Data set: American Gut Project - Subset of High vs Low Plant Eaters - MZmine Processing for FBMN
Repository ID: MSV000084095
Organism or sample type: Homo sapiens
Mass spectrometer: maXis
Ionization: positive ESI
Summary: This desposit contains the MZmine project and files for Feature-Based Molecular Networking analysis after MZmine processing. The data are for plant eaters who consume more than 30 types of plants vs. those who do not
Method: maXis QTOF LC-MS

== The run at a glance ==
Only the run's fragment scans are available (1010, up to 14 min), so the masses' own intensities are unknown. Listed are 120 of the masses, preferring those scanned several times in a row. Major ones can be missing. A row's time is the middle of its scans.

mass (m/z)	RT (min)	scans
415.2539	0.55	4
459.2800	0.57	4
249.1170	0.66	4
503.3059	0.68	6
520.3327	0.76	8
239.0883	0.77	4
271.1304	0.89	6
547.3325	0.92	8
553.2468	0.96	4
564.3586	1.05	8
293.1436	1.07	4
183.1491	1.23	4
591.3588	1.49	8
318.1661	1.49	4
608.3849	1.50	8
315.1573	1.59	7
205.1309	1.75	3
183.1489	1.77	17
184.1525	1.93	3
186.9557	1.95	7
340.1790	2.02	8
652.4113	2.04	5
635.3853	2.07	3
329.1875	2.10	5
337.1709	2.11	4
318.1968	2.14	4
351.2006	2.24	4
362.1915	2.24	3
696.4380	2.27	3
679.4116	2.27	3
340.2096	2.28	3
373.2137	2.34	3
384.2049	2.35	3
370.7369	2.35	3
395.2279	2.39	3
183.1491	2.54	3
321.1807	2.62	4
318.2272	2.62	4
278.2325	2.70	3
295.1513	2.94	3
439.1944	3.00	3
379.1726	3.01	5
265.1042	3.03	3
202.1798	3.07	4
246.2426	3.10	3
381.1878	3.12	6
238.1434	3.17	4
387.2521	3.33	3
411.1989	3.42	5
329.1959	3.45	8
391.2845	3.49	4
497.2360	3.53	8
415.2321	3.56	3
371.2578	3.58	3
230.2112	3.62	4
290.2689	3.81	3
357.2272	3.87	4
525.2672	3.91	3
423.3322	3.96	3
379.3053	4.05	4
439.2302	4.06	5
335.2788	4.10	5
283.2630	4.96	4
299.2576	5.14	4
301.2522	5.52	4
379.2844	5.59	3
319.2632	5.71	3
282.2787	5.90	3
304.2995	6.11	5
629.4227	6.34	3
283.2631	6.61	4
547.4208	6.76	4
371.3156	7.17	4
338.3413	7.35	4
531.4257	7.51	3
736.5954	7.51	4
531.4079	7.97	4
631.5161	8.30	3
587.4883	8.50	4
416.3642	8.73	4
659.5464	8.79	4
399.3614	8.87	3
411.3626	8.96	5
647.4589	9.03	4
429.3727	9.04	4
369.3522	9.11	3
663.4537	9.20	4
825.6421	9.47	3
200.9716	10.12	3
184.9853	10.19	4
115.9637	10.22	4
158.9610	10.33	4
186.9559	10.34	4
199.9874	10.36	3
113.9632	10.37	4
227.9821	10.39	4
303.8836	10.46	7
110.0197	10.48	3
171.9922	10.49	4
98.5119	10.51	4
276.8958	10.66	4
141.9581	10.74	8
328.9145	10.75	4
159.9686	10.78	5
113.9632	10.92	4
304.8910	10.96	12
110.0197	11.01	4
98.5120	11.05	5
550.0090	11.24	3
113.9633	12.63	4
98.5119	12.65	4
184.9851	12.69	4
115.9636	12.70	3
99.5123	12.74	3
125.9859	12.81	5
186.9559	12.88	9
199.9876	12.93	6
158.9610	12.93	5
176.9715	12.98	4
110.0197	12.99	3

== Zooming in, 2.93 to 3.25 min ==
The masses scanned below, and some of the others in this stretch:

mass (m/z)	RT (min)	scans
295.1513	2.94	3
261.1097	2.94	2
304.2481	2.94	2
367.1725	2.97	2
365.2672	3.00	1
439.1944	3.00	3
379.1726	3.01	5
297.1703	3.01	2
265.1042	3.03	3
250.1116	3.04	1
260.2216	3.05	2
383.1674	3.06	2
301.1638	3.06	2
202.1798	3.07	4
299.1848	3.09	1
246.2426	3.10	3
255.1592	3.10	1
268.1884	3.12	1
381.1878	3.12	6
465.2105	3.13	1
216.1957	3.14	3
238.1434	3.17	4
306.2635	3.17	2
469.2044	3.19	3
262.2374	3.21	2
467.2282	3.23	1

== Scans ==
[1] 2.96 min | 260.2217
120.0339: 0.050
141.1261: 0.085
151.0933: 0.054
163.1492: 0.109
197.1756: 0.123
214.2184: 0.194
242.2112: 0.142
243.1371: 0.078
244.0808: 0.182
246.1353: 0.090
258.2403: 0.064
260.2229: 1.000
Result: Best ion formula, uncertain: C14H30NO3+.

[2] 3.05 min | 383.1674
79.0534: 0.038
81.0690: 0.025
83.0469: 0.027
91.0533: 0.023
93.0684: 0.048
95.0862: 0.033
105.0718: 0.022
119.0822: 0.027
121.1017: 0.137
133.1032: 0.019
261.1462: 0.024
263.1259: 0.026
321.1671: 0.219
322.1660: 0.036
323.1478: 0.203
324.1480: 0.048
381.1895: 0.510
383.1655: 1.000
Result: Ion C17H28NaO8+, likely [M+Na]+ of C17H28O8; structure open. Likely class: Carboxylic acids and derivatives.
Possible structures for C17H28O8 [M+Na]+ (probability): 4,6,8-triacetyloxynonan-2-yl acetate, CC(=O)OC(C)CC(CC(CC(C)OC(C)=O)OC(C)=O)OC(C)=O, p=0.25; [5-acetyloxy-3,3-bis(2-acetyloxyethyl)pentyl] acetate, CC(=O)OCCC(CCOC(C)=O)(CCOC(C)=O)CCOC(C)=O, p=0.23; [(2R,3R,4R,5S)-3,4,5-triacetyloxynonan-2-yl] acetate, CCCCC(OC(C)=O)C(OC(C)=O)C(OC(C)=O)C(C)OC(C)=O, p=0.08; other, p=0.44
Assigned peaks: 79.0534 = C6H7+; 81.0690 = C6H9+; 83.0469 = C3H8NaO+; 91.0533 = C7H7+; 95.0862 = C7H11+; 121.1017 = C9H13+; 321.1671 = C16H26NaO5+ (CH2O3 lost); 323.1478 = C17H23O6+; 383.1655 = precursor

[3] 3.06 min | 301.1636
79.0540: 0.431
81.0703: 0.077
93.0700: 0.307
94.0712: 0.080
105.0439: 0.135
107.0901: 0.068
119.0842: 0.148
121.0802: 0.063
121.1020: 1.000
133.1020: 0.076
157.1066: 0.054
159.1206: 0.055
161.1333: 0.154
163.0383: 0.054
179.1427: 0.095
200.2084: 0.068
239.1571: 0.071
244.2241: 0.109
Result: Composition C15H25O6+; not identified further. This scan alone may not settle the call.

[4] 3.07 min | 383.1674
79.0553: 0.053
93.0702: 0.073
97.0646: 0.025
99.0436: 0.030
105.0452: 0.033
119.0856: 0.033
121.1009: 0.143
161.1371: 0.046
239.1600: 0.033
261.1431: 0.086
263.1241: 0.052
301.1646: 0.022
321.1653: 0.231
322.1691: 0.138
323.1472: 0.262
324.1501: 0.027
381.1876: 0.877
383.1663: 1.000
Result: Ion C17H28NaO8+, likely [M+Na]+ of C17H28O8; structure open.

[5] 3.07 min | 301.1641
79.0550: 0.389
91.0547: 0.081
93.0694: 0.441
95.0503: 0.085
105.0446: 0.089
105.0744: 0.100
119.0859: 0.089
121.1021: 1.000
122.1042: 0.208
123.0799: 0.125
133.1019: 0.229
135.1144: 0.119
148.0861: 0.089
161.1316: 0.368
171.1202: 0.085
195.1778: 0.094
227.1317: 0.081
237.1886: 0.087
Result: Composition C15H25O6+; not identified further. This scan alone may not settle the call.

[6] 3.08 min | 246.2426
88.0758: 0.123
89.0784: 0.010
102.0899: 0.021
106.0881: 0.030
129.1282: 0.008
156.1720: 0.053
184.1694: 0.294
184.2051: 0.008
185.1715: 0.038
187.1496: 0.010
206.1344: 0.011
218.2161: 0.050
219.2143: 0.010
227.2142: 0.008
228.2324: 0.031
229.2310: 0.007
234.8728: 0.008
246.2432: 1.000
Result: Ion C14H32NO2+, likely [M+H]+ of C14H31NO2; structure open. This scan alone may not settle the call.
Possible structures (probability): 2-[decyl(2-hydroxyethyl)amino]ethanol, CCCCCCCCCCN(CCO)CCO as [M+H]+, p=0.31; Myristic acid, CCCCCCCCCCCCCC(=O)O as [M+NH4]+, p=0.09; other, p=0.60
Assigned peaks: 88.0758 = C4H10NO+ (C10H22O lost); 184.1694 = C11H22NO+; 228.2324 = C14H30NO+ (H2O lost); 246.2432 = precursor

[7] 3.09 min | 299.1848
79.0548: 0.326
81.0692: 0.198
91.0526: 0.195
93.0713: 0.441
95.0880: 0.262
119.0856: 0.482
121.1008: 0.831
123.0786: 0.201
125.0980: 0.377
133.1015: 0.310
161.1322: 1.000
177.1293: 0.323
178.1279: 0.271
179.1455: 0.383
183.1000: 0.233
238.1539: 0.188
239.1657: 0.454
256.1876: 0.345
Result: [M+H]+ of C16H26O5; best candidate, uncertain: Artemether, COC1OC2OC3(C)CCC4C(C)CCC(C1C)C24OO3.

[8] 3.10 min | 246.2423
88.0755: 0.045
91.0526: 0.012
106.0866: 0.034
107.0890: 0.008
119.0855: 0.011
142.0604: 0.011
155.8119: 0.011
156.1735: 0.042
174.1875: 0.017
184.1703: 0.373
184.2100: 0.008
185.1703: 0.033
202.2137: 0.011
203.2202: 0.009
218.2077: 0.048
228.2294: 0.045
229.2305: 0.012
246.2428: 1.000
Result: Composition C14H32NO2+; not identified further. This scan alone may not settle the call.

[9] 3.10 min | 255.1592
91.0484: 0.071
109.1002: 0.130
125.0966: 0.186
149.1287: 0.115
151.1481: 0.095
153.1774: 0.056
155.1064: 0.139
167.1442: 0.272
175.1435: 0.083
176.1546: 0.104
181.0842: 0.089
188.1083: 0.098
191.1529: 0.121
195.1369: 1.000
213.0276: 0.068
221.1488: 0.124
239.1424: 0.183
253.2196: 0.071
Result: Best ion formula, uncertain: C14H23O4+. This scan alone may not settle the call.
Assigned peaks: 109.1002 = C8H13+ (C6H10O4 lost); 151.1481 = C11H19+ (C3H4O4 lost); 155.1064 = C9H15O2+ (C5H8O2 lost); 176.1546 = C13H20+•; 195.1369 = C12H19O2+ (C2H4O2 lost)

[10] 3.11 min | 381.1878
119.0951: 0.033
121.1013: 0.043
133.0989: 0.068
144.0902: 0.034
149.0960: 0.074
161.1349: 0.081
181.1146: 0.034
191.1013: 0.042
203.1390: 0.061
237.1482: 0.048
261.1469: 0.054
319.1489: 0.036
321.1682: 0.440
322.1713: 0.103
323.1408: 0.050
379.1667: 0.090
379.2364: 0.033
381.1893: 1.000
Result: Best ion formula, uncertain: C18H30NaO7+.
Assigned peaks: 121.1013 = C9H13+; 149.0960 = C10H13O+; 203.1390 = C12H20NaO+ (C6H10O6 lost); 237.1482 = C14H21O3+ (C4H9NaO4 lost); 261.1469 = C16H21O3+; 319.1489 = C16H24NaO5+ (C2H6O2 lost); 321.1682 = C18H25O5+; 381.1893 = precursor

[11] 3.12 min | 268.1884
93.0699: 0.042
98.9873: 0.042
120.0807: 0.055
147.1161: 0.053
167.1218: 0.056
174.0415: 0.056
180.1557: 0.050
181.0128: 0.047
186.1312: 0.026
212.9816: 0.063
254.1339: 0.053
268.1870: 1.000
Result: Composition C13H27NNaO3+; not identified further. Another ion of the same compound would help confirm this.

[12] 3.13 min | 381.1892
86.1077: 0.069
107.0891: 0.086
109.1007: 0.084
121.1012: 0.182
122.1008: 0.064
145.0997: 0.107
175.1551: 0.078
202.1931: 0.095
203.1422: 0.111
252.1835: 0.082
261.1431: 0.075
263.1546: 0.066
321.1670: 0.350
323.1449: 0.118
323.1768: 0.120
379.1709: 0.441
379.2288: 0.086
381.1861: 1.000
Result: Composition C18H30NaO7+; not identified further. This scan alone may not settle the call.

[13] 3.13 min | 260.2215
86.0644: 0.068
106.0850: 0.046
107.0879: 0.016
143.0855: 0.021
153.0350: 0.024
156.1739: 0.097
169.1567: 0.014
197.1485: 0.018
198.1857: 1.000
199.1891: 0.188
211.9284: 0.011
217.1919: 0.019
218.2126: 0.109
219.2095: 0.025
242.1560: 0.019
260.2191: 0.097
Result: Ion C14H30NO3+, likely [M+H]+ of C14H29NO3; structure open. This scan alone may not settle the call.
Possible structures for C14H29NO3 [M+H]+ (probability): N-[2-(2-hydroxyethoxy)ethyl]decanamide, CCCCCCCCCC(=O)NCCOCCO, p=0.34; other, p=0.66
Assigned peaks: 106.0850 = C4H12NO2+ (C10H18O lost); 156.1739 = C10H22N+ (C4H8O3 lost); 198.1857 = C12H24NO+ (C2H6O2 lost); 260.2191 = precursor

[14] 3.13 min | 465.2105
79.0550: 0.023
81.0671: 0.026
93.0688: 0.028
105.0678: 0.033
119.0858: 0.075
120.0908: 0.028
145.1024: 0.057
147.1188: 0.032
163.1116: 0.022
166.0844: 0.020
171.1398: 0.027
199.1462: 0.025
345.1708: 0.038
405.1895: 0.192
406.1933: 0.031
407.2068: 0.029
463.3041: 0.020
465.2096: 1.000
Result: Ion C22H34NaO9+, likely [M+Na]+ of C22H34O9; structure open. This scan alone may not settle the call.
Assigned peaks: 93.0688 = C7H9+; 119.0858 = C9H11+; 163.1116 = C11H15O+; 405.1895 = C22H29O7+; 407.2068 = C22H31O7+; 465.2096 = precursor

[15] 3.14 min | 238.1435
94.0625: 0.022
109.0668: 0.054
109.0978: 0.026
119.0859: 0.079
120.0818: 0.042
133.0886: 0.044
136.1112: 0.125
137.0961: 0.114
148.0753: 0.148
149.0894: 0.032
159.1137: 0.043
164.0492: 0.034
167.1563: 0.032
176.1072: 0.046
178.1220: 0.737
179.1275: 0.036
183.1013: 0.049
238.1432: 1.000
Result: Ion C13H20NO3+, likely [M+H]+ of C13H19NO3; structure open.
Assigned peaks: 119.0859 = C9H11+ (C4H9NO3 lost); 136.1112 = C9H14N+ (C4H6O3 lost); 137.0961 = C9H13O+ (C4H7NO2 lost); 148.0753 = C9H10NO+ (C4H10O2 lost); 176.1072 = C11H14NO+ (C2H6O2 lost); 178.1220 = C11H16NO+ (C2H4O2 lost); 183.1013 = C10H15O3+ (C3H5N lost); 238.1432 = precursor

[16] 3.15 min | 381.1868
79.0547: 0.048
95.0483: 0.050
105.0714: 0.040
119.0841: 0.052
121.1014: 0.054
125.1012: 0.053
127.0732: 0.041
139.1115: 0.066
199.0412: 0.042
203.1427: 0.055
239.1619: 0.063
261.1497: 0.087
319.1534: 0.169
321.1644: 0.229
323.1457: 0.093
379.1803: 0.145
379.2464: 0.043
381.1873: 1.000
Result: Composition C18H30NaO7+; not identified further. This scan alone may not settle the call.

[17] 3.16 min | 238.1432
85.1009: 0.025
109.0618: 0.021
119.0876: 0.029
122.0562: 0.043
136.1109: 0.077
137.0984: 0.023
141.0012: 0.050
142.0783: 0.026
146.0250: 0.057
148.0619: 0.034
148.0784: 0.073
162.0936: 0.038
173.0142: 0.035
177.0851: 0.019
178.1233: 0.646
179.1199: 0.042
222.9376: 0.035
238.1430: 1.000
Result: Composition C13H20NO3+; not identified further. This scan alone may not settle the call.

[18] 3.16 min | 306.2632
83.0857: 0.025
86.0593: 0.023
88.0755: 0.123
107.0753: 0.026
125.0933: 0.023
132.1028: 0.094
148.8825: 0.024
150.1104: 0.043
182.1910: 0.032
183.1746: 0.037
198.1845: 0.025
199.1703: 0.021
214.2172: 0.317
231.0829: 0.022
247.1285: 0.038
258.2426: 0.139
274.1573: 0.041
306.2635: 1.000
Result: Best ion formula, uncertain: C16H36NO4+. This scan alone may not settle the call.

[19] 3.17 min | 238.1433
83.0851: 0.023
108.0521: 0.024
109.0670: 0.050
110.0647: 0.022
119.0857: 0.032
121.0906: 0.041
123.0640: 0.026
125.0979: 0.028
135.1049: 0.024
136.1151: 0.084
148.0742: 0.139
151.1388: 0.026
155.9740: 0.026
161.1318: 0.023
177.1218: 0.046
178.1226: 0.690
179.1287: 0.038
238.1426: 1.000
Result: Ion C13H20NO3+, likely [M+H]+ of C13H19NO3; structure open. This scan alone may not settle the call.
Assigned peaks: 119.0857 = C9H11+ (C4H9NO3 lost); 148.0742 = C9H10NO+ (C4H10O2 lost); 178.1226 = C11H16NO+ (C2H4O2 lost); 238.1426 = precursor

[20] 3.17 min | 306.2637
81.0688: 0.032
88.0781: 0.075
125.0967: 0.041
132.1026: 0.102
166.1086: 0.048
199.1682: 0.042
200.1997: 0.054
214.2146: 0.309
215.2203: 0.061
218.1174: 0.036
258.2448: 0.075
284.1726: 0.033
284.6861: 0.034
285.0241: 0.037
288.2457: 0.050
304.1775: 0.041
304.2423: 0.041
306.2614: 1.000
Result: Best ion formula, uncertain: C16H36NO4+. This scan alone may not settle the call.

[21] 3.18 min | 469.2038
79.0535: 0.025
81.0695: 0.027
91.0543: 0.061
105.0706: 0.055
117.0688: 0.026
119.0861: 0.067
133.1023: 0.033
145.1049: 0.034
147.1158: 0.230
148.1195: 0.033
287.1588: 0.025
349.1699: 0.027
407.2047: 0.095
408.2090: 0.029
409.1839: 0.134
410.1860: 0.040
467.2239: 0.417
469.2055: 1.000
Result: Best ion formula, uncertain: C21H34NaO10+. Another ion of the same compound would help confirm this.

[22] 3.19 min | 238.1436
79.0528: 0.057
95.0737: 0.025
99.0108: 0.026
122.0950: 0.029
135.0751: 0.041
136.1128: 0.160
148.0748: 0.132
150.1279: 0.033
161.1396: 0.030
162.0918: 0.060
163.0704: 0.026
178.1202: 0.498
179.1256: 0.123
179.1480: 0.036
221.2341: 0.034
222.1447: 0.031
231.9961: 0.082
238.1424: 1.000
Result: Composition C13H20NO3+; not identified further. This scan alone may not settle the call.

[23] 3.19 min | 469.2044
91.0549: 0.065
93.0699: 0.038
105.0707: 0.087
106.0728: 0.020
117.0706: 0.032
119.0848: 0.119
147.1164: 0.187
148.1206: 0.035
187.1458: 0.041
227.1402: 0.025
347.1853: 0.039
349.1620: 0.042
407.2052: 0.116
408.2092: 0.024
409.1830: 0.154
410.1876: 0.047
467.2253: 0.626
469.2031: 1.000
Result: Precursor loses C2H4O2 to 409.1830. Fragments with one fitting formula: 147.1164 C11H15+, 119.0848 C9H11+, 93.0699 C7H9+, 91.0549 C7H7+.

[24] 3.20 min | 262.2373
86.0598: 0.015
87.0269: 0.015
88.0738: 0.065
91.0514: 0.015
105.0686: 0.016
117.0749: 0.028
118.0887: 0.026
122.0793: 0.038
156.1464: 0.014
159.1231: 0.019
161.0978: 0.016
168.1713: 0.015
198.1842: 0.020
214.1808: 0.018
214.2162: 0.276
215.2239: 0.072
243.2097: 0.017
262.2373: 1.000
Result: Best ion formula, uncertain: C14H32NO3+. This scan alone may not settle the call.
Assigned peaks: 86.0598 = C4H8NO+; 105.0686 = C8H9+; 198.1842 = C12H24NO+; 214.2162 = C13H28NO+ (CH4O2 lost); 262.2373 = precursor

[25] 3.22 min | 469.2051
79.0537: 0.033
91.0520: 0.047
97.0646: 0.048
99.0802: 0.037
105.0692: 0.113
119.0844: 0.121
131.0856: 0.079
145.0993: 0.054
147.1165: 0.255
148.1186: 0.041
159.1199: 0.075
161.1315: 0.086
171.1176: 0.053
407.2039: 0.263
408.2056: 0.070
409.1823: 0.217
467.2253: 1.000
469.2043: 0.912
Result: Best ion formula, uncertain: C21H34NaO10+. Another ion of the same compound would help confirm this.

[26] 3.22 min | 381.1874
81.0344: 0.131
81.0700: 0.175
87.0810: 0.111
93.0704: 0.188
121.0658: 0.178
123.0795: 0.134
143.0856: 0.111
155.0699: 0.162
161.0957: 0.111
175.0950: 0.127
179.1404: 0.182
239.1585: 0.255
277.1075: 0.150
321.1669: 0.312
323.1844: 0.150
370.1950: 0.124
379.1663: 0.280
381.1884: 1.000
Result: Best ion formula, uncertain: C18H30NaO7+. This scan alone may not settle the call.

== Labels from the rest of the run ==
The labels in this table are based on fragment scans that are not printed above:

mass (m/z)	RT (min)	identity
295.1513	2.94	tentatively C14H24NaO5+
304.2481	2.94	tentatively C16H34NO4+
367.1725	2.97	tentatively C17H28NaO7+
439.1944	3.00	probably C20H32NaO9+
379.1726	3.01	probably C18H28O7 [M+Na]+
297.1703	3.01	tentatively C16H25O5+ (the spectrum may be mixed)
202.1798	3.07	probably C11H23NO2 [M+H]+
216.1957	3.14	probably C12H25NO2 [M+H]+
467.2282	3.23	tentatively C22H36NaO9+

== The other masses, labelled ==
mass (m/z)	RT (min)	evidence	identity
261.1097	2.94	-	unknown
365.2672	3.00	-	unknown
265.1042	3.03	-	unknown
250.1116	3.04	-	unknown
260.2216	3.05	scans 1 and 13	probably C14H29NO3 [M+H]+
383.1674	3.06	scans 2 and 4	probably C17H28O8 [M+Na]+
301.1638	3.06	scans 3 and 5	probably C15H25O6+
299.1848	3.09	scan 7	tentatively Artemether, C16H26O5 [M+H]+
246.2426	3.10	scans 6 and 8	probably C14H31NO2 [M+H]+
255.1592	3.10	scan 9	tentatively C14H23O4+
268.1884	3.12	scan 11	probably C13H27NNaO3+
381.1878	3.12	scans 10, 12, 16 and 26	tentatively C18H30NaO7+
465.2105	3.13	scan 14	probably C22H34O9 [M+Na]+
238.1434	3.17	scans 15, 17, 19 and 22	probably C13H19NO3 [M+H]+
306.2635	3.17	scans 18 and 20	tentatively C16H36NO4+
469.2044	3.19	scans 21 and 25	tentatively C21H34NaO10+
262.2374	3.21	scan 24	tentatively C14H32NO3+